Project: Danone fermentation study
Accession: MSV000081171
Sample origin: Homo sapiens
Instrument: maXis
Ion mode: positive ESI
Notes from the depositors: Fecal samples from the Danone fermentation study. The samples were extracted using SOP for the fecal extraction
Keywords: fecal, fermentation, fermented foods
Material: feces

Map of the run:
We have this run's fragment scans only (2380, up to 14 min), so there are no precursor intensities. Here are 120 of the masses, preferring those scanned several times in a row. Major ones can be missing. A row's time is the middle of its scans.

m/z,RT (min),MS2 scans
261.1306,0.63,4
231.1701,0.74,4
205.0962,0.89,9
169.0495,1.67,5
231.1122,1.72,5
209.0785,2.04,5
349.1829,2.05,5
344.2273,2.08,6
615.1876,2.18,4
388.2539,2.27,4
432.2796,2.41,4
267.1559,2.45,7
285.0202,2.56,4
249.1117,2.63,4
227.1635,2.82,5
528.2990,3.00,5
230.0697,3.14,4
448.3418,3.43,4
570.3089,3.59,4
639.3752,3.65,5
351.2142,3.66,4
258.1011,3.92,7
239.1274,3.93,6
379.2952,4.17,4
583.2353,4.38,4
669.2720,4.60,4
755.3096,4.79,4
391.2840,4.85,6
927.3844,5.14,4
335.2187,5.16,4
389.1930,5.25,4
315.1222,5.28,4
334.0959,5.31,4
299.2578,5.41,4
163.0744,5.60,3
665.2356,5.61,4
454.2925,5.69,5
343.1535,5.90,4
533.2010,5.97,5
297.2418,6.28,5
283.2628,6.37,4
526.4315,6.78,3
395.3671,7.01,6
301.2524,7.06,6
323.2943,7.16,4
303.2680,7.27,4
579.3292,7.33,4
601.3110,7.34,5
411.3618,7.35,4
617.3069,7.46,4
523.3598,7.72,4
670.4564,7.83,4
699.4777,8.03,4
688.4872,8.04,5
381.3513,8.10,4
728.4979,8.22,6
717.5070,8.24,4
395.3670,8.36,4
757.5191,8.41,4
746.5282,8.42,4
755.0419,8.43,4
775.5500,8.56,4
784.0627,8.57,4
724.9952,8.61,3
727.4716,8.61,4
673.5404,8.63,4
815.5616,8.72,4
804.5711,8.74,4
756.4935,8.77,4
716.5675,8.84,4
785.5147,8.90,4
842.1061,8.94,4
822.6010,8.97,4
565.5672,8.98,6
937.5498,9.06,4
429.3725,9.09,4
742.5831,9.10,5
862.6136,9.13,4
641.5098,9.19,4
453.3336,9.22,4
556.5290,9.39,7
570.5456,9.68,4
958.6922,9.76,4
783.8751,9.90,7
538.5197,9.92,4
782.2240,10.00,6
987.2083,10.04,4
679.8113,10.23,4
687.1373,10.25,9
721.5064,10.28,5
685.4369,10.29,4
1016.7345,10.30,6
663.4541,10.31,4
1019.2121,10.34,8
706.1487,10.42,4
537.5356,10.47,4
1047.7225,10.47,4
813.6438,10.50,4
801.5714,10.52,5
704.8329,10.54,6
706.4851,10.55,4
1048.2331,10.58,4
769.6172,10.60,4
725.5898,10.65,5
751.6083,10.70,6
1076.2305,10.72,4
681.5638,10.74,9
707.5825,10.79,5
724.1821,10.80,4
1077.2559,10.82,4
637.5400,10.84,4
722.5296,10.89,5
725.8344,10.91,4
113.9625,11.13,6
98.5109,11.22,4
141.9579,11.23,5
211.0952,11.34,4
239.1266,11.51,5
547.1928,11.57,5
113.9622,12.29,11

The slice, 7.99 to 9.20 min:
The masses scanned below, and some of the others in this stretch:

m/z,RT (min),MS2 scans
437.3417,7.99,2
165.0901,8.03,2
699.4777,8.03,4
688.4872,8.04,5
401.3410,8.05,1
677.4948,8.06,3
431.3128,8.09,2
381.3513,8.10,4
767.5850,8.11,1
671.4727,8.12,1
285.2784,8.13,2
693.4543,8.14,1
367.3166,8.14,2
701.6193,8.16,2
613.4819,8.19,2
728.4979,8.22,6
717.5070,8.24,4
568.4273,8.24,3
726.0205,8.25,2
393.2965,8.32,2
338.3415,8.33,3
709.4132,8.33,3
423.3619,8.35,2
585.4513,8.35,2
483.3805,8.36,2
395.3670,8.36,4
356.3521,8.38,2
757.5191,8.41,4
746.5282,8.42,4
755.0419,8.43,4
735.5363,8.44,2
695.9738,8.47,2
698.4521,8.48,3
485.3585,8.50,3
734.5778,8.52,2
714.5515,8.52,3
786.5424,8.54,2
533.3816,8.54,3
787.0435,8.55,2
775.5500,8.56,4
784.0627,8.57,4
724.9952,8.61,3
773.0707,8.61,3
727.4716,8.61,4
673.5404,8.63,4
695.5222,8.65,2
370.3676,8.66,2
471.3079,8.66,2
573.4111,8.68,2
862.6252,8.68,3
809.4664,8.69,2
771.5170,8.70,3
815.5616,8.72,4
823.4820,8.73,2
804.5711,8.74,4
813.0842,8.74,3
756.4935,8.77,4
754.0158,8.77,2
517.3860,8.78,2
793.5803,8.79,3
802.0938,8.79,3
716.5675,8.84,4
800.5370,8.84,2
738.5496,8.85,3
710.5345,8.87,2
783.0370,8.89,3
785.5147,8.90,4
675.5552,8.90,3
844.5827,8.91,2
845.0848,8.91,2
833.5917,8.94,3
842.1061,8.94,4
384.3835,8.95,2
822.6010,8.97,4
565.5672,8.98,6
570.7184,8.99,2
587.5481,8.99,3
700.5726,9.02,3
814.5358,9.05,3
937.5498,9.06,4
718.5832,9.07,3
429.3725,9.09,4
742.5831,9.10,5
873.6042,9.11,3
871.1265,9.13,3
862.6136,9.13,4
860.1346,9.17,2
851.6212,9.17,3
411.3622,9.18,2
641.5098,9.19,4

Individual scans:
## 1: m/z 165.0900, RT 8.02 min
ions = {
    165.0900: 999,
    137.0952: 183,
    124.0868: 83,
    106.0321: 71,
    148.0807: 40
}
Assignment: Best ion formula, uncertain: C10H13O2+. This scan alone may not settle the call. Confidence 0.80.
Annotated peaks:
- m/z 137.0952 C9H13O+ (CO lost)
- m/z 165.0900 C10H13O2+ precursor

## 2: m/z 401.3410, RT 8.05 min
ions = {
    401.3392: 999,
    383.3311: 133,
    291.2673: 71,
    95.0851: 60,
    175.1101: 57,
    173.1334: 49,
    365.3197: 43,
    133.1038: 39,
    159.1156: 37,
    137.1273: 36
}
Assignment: By mass alone: 159.1156 C12H15+, 95.0851 C7H11+. Formula: undetermined. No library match.

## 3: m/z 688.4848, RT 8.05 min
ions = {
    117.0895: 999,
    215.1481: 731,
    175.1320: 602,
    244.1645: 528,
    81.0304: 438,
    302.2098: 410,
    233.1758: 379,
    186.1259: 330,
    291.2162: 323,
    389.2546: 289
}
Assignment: Formula: undetermined. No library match.

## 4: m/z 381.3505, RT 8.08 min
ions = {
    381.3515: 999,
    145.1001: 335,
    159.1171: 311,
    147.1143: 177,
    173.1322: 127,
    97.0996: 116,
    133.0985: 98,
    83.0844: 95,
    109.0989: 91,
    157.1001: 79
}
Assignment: Ion formula C28H45+; adduct and structure open. This scan alone may not settle the call.

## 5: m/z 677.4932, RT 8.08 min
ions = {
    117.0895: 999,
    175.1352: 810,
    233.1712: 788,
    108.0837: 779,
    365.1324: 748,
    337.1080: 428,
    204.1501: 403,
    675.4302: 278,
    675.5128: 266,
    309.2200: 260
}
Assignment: Formula: undetermined. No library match.

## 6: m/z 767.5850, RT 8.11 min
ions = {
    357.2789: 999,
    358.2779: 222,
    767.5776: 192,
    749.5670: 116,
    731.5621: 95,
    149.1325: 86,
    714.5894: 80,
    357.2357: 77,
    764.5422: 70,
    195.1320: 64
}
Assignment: Ion formula C48H79O7+; adduct and structure open. This scan alone may not settle the call.

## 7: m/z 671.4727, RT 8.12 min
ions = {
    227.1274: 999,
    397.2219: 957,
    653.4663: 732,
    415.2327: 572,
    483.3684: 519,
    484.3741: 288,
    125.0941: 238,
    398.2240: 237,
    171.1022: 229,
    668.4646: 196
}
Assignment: Ion formula C37H67O10+; adduct and structure open. This scan alone may not settle the call.

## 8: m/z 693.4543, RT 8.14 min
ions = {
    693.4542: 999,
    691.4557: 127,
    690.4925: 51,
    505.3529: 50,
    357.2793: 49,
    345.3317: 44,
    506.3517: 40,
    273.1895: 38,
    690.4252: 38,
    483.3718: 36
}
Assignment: Ion formula C37H66NaO10+; adduct and structure open. This scan alone may not settle the call.

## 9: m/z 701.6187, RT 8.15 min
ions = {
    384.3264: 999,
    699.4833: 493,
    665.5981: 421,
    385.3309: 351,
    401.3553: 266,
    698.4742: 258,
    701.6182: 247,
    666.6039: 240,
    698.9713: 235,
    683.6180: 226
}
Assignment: Best ion formula, uncertain: C44H81N2O4+.

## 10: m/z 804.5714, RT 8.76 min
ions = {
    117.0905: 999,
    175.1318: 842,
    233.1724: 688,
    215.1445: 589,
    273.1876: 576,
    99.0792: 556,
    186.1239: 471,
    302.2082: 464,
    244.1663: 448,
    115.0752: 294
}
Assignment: By mass alone: 117.0905 C6H13O2+, 115.0752 C6H11O2+. Formula: undetermined. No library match.

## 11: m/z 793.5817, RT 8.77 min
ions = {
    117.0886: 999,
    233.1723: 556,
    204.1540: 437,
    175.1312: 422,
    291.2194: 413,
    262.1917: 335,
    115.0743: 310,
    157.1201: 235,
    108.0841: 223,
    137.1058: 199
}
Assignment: Formula: undetermined. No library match.

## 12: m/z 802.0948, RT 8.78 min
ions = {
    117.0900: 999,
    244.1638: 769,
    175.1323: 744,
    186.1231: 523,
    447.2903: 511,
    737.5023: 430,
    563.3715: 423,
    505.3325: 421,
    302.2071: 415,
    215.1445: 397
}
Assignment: Formula: undetermined. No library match.

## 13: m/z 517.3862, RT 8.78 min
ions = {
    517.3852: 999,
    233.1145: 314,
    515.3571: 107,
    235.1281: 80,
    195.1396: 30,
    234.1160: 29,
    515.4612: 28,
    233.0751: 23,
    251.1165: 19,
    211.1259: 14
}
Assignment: Best ion formula, uncertain: C30H54NaO5+. This ion alone may not settle the call. Confidence 0.55.
Annotated peaks:
- m/z 233.1145 C12H18NaO3+
- m/z 517.3852 C30H54NaO5+ precursor

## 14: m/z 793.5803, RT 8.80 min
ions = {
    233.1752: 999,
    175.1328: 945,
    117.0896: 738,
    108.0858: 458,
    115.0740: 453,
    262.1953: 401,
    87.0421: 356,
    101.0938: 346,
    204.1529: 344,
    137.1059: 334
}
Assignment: By mass alone: 137.1059 C8H13N2+. Formula: undetermined. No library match.

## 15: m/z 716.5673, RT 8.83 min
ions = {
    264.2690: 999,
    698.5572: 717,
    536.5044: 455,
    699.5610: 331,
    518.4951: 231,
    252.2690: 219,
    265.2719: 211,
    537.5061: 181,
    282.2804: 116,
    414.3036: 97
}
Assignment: Ion formula C40H78NO9+; adduct and structure open. This scan alone may not settle the call.

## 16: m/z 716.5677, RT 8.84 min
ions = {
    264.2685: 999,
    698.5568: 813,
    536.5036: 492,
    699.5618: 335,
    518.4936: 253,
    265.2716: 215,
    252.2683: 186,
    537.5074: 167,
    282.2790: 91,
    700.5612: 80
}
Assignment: Ion formula C40H78NO9+; adduct and structure open. This scan alone may not settle the call.

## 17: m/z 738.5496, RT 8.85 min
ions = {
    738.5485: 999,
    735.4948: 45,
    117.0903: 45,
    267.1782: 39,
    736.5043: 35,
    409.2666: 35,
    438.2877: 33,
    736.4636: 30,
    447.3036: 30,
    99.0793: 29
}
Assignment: Ion formula C40H77NNaO9+; adduct and structure open. This ion alone may not settle the call.

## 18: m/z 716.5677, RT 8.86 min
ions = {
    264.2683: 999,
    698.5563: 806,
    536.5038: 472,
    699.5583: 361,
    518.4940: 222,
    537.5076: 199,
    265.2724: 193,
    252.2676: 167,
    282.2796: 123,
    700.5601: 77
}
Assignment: Ion formula C40H78NO9+; adduct and structure open. This scan alone may not settle the call.

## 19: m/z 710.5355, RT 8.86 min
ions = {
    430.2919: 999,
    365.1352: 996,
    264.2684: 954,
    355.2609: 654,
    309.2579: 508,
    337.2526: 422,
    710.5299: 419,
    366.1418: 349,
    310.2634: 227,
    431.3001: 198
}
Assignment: Best ion formula, uncertain: C44H72NO6+. This scan alone may not settle the call.

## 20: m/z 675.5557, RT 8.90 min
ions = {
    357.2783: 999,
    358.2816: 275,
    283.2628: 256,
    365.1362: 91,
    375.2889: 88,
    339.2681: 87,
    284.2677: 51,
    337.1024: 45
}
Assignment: Best ion formula, uncertain: C42H75O6+. This scan alone may not settle the call. Confidence 0.73.
Annotated peaks:
- m/z 283.2628 C18H35O2+
- m/z 357.2783 C24H37O2+
Chance of each structure for C42H74O6 [M+H]+:
- CCCCCCC(O)CCCCCCCCCCC(=O)OC1CCC2(C)C(CCC3C2CC(O)C2(C)C(C(C)CCC(=O)O)CCC32)C1 (in silico) (0.06)
- CCCCCCC(O)CCCCCCCCCCC(=O)OC1CCC2(C)C(C1)CC(O)C1C2CCC2(C)C(C(C)CCC(=O)O)CCC12 (in silico) (0.04)
- none of these (0.90)

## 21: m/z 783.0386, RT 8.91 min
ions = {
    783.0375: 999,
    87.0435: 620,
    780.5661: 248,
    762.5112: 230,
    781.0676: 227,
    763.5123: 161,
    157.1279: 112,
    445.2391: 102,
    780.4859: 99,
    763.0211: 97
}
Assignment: By mass alone: 87.0435 C4H7O2+. Formula: undetermined. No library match.

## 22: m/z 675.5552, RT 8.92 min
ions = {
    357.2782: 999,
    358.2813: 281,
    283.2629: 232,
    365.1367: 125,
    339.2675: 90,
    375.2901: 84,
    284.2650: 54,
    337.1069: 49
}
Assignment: Ion C42H75O6+, likely [M+H]+ of C42H74O6; structure open. Confidence 0.88. Likely class: Steroids and steroid derivatives.
Annotated peaks:
- m/z 339.2675 C24H35O+
- m/z 357.2782 C24H37O2+
Chance of each structure for C42H74O6 [M+H]+:
- CCCCCCC(O)CCCCCCCCCCC(=O)OC1CCC2(C)C(CCC3C2CC(O)C2(C)C(C(C)CCC(=O)O)CCC32)C1 (in silico) (0.08)
- CCCCCCC(O)CCCCCCCCCCC(=O)OC1CCC2(C)C(C1)CC(O)C1C2CCC2(C)C(C(C)CCC(=O)O)CCC12 (in silico) (0.06)
- none of these (0.86)

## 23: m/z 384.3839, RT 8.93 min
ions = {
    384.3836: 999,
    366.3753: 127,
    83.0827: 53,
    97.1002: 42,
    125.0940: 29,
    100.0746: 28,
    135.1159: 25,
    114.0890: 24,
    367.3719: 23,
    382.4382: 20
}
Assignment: Ion formula C24H50NO2+; adduct and structure open.

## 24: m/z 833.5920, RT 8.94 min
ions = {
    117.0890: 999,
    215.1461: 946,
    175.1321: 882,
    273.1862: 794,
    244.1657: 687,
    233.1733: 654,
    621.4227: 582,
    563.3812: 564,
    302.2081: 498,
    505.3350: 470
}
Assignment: Formula: undetermined. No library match.

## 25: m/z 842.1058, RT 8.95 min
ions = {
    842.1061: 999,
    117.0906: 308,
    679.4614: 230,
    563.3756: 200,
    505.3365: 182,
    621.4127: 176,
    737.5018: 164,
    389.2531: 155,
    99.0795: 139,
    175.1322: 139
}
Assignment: By mass alone: 117.0906 C6H13O2+. Formula: undetermined. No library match.

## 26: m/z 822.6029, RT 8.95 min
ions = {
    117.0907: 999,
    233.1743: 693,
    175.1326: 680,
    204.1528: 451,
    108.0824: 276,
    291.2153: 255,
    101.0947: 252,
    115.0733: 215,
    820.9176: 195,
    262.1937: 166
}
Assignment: By mass alone: 117.0907 C6H13O2+. Formula: undetermined. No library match.

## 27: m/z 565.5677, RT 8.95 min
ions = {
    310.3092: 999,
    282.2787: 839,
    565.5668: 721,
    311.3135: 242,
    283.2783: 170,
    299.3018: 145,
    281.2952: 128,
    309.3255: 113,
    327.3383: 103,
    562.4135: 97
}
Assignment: Ranked ion formulas (unconfirmed): C36H73N2O2+ 0.20. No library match.

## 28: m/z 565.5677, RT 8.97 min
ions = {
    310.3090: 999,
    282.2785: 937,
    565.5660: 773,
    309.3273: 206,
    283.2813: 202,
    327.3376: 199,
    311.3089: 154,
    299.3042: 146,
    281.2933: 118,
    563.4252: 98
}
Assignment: [M+H]+ of C36H72N2O2; probably N-[2-(hexadecanoylamino)ethyl]octadecanamide, CCCCCCCCCCCCCCCCCC(=O)NCCNC(=O)CCCCCCCCCCCCCCC or a near isomer. Confidence 0.74. Likely class: Fatty Acyls. This scan alone may not settle the call.
Annotated peaks:
- m/z 281.2933 C18H37N2+
- m/z 282.2785 C18H36NO+
- m/z 299.3042 C18H39N2O+
- m/z 310.3090 C20H40NO+
- m/z 565.5660 C36H73N2O2+ precursor

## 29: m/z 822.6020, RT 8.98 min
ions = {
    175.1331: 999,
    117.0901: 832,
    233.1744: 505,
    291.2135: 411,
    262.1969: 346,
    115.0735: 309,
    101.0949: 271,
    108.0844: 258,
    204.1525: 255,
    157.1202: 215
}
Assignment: By mass alone: 117.0901 C6H13O2+. Formula: undetermined. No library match.

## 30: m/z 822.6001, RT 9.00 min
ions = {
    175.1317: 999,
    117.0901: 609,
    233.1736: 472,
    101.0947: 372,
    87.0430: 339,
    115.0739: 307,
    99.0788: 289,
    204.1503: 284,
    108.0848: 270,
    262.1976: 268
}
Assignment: By mass alone: 117.0901 C6H13O2+, 87.0430 C4H7O2+. Formula: undetermined. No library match.

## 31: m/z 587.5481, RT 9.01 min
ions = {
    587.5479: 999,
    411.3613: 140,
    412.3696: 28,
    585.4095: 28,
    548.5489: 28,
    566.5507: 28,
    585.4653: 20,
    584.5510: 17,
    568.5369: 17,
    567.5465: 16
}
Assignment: Comes out with scan 28, and the two masses fit one molecule, C36H72N2O2, as [M+H]+ there and [M+Na]+ here. That would make the ion C36H72N2NaO2+.

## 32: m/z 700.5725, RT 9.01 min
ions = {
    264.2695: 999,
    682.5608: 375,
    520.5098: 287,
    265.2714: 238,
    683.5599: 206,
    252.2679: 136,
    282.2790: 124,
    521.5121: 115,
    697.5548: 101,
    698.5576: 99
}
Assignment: Ion formula C40H78NO8+; adduct and structure open. This scan alone may not settle the call.

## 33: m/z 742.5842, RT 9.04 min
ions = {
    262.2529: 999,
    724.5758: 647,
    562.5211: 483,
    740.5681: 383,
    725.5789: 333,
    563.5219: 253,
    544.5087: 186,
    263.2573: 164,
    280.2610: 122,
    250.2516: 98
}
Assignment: Ion formula C42H80NO9+; adduct and structure open. This scan alone may not settle the call.

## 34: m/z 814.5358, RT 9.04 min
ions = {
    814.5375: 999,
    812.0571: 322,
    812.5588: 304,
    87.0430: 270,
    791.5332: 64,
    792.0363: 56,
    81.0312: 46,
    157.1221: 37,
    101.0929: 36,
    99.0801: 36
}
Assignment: By mass alone: 157.1221 C9H17O2+, 99.0801 C6H11O+, 87.0430 C4H7O2+. Formula: undetermined. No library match.

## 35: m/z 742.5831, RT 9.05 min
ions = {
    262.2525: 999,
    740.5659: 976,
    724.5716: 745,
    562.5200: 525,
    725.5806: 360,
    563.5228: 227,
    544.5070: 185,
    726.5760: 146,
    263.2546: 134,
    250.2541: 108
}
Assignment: Ion C42H80NO9+, likely [M+H]+ of C42H79NO9; structure open.

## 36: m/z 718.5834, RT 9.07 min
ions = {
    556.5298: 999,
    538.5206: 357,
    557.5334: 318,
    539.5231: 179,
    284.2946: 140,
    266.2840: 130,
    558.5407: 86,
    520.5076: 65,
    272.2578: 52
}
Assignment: Best ion formula, uncertain: C40H80NO9+. This scan alone may not settle the call.

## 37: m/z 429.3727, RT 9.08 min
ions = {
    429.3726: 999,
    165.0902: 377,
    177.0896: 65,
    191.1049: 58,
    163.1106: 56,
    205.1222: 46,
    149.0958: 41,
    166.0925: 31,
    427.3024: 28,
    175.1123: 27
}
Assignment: Ion formula C29H49O2+; adduct and structure open. This scan alone may not settle the call. Confidence 0.96.
Annotated peaks:
- m/z 149.0958 C10H13O+
- m/z 163.1106 C11H15O+
- m/z 165.0902 C10H13O2+
- m/z 177.0896 C11H13O2+
- m/z 191.1049 C12H15O2+
- m/z 429.3726 C29H49O2+ precursor

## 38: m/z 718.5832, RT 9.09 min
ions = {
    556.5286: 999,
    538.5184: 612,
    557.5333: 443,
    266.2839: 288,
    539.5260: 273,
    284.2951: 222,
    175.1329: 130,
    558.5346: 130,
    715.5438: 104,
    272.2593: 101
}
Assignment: A weak lead: HexCer 34:0;O3, C40H79NO9, [M+H]+. Confidence 0.55.
Annotated peaks:
- m/z 538.5184 C34H68NO3+ (C6H12O6 lost)
- m/z 556.5286 C34H70NO4+ (C6H10O5 lost)

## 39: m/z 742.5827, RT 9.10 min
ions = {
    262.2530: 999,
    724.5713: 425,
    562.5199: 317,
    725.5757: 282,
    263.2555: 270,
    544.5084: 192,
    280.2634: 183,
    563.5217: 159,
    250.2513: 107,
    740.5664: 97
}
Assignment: Ion formula C42H80NO9+; adduct and structure open. This scan alone may not settle the call.

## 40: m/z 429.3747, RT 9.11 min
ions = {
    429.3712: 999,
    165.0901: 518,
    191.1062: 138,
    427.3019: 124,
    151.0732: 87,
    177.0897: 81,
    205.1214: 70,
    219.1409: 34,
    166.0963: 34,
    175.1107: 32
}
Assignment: Best ion formula, uncertain: C29H49O2+. This scan alone may not settle the call. Confidence 0.84.
Annotated peaks:
- m/z 165.0901 C10H13O2+
- m/z 175.1107 C12H15O+
- m/z 177.0897 C11H13O2+
- m/z 191.1062 C12H15O2+
- m/z 205.1214 C13H17O2+
- m/z 429.3712 C29H49O2+ precursor
Chance of each structure for C29H48O2 [M+H]+:
- C=C(C)CCCC(C)CCCC(C)CCCC1(C)CCc2c(C)c(O)c(C)c(C)c2O1 (0.28)
- none of these (0.72)

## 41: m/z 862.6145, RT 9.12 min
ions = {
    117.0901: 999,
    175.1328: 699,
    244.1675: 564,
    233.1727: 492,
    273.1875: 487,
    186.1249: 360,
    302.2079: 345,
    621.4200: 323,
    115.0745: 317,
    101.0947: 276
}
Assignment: By mass alone: 117.0901 C6H13O2+, 115.0745 C6H11O2+. Formula: undetermined. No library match.

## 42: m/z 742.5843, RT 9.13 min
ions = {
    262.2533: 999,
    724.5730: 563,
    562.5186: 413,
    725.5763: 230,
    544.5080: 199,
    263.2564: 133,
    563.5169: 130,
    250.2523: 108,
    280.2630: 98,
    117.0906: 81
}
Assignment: Ion formula C42H80NO9+; adduct and structure open. This scan alone may not settle the call.

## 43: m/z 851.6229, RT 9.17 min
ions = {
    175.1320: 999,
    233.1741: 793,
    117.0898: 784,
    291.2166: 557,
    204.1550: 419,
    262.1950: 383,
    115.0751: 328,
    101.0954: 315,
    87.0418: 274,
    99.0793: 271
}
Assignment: By mass alone: 115.0751 C6H11O2+, 101.0954 C6H13O+. Formula: undetermined. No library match.

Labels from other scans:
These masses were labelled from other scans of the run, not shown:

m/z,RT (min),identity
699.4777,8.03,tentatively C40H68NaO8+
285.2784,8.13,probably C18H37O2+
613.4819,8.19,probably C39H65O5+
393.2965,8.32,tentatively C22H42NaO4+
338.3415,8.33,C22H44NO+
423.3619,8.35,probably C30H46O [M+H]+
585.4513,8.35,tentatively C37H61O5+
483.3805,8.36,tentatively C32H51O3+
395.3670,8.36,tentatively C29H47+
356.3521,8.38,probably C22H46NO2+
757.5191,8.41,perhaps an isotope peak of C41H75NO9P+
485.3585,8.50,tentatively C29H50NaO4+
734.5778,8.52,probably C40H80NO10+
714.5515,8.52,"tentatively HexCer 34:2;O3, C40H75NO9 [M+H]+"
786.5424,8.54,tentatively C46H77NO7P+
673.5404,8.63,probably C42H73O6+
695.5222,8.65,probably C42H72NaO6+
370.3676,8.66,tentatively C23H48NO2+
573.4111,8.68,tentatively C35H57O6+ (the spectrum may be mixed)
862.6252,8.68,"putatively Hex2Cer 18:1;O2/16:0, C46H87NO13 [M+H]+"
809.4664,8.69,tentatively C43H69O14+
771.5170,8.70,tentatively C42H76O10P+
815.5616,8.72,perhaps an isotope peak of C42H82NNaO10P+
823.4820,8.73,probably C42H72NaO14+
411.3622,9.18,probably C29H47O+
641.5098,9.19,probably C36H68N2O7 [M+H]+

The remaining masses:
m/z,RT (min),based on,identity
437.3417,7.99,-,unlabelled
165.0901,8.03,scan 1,tentatively C10H13O2+
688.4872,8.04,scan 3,unlabelled
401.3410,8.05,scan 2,unlabelled
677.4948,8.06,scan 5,unlabelled
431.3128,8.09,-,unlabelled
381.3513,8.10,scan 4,probably C28H45+
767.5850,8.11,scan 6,probably C48H79O7+
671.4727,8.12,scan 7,probably C37H67O10+
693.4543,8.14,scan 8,probably C37H66NaO10+
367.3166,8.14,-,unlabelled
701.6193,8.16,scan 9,tentatively C44H81N2O4+
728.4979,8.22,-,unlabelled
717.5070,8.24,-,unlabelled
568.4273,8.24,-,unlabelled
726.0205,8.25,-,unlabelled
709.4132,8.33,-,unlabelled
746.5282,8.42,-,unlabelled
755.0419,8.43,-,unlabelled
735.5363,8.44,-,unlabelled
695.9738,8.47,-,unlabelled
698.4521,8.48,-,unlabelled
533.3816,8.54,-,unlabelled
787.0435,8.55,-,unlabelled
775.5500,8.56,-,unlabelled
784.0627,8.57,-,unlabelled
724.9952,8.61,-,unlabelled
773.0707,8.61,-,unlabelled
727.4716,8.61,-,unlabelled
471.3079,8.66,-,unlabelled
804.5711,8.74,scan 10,unlabelled
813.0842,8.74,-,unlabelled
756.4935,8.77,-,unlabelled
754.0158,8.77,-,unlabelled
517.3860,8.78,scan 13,tentatively C30H54NaO5+
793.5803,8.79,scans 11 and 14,unlabelled
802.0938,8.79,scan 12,unlabelled
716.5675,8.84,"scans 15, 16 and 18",probably C40H78NO9+
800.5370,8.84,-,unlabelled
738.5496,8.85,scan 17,probably C40H77NNaO9+
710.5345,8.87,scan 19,tentatively C44H72NO6+
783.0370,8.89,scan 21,unlabelled
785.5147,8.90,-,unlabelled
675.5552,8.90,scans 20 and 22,probably C42H74O6 [M+H]+
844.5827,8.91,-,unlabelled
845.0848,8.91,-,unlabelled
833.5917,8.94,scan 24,unlabelled
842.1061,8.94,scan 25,unlabelled
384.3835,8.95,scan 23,probably C24H50NO2+
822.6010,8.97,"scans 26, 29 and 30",unlabelled
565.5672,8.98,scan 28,"likely N-[2-(hexadecanoylamino)ethyl]octadecanamide or an isomer, C36H72N2O2 [M+H]+, usually a lab contaminant"
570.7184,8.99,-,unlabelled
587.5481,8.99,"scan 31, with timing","probably [M+Na]+ of the molecule that gives 565.5672 (likely N-[2-(hexadecanoylamino)ethyl]octadecanamide or an isomer), usually a lab contaminant"
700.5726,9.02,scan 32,probably C40H78NO8+
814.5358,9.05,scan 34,unlabelled
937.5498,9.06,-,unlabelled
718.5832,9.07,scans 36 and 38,"tentatively HexCer 34:0;O3, C40H79NO9 [M+H]+"
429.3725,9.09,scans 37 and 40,probably C29H49O2+
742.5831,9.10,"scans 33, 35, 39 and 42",probably C42H79NO9 [M+H]+
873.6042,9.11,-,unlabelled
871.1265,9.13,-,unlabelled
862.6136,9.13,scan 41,unlabelled
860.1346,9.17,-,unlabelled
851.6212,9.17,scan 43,unlabelled

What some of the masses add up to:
- At 8.98 min, 2 masses probably come from one molecule, likely N-[2-(hexadecanoylamino)ethyl]octadecanamide or an isomer (C36H72N2O2), usually a lab contaminant: 565.5672 [M+H]+ and 587.5481 [M+Na]+.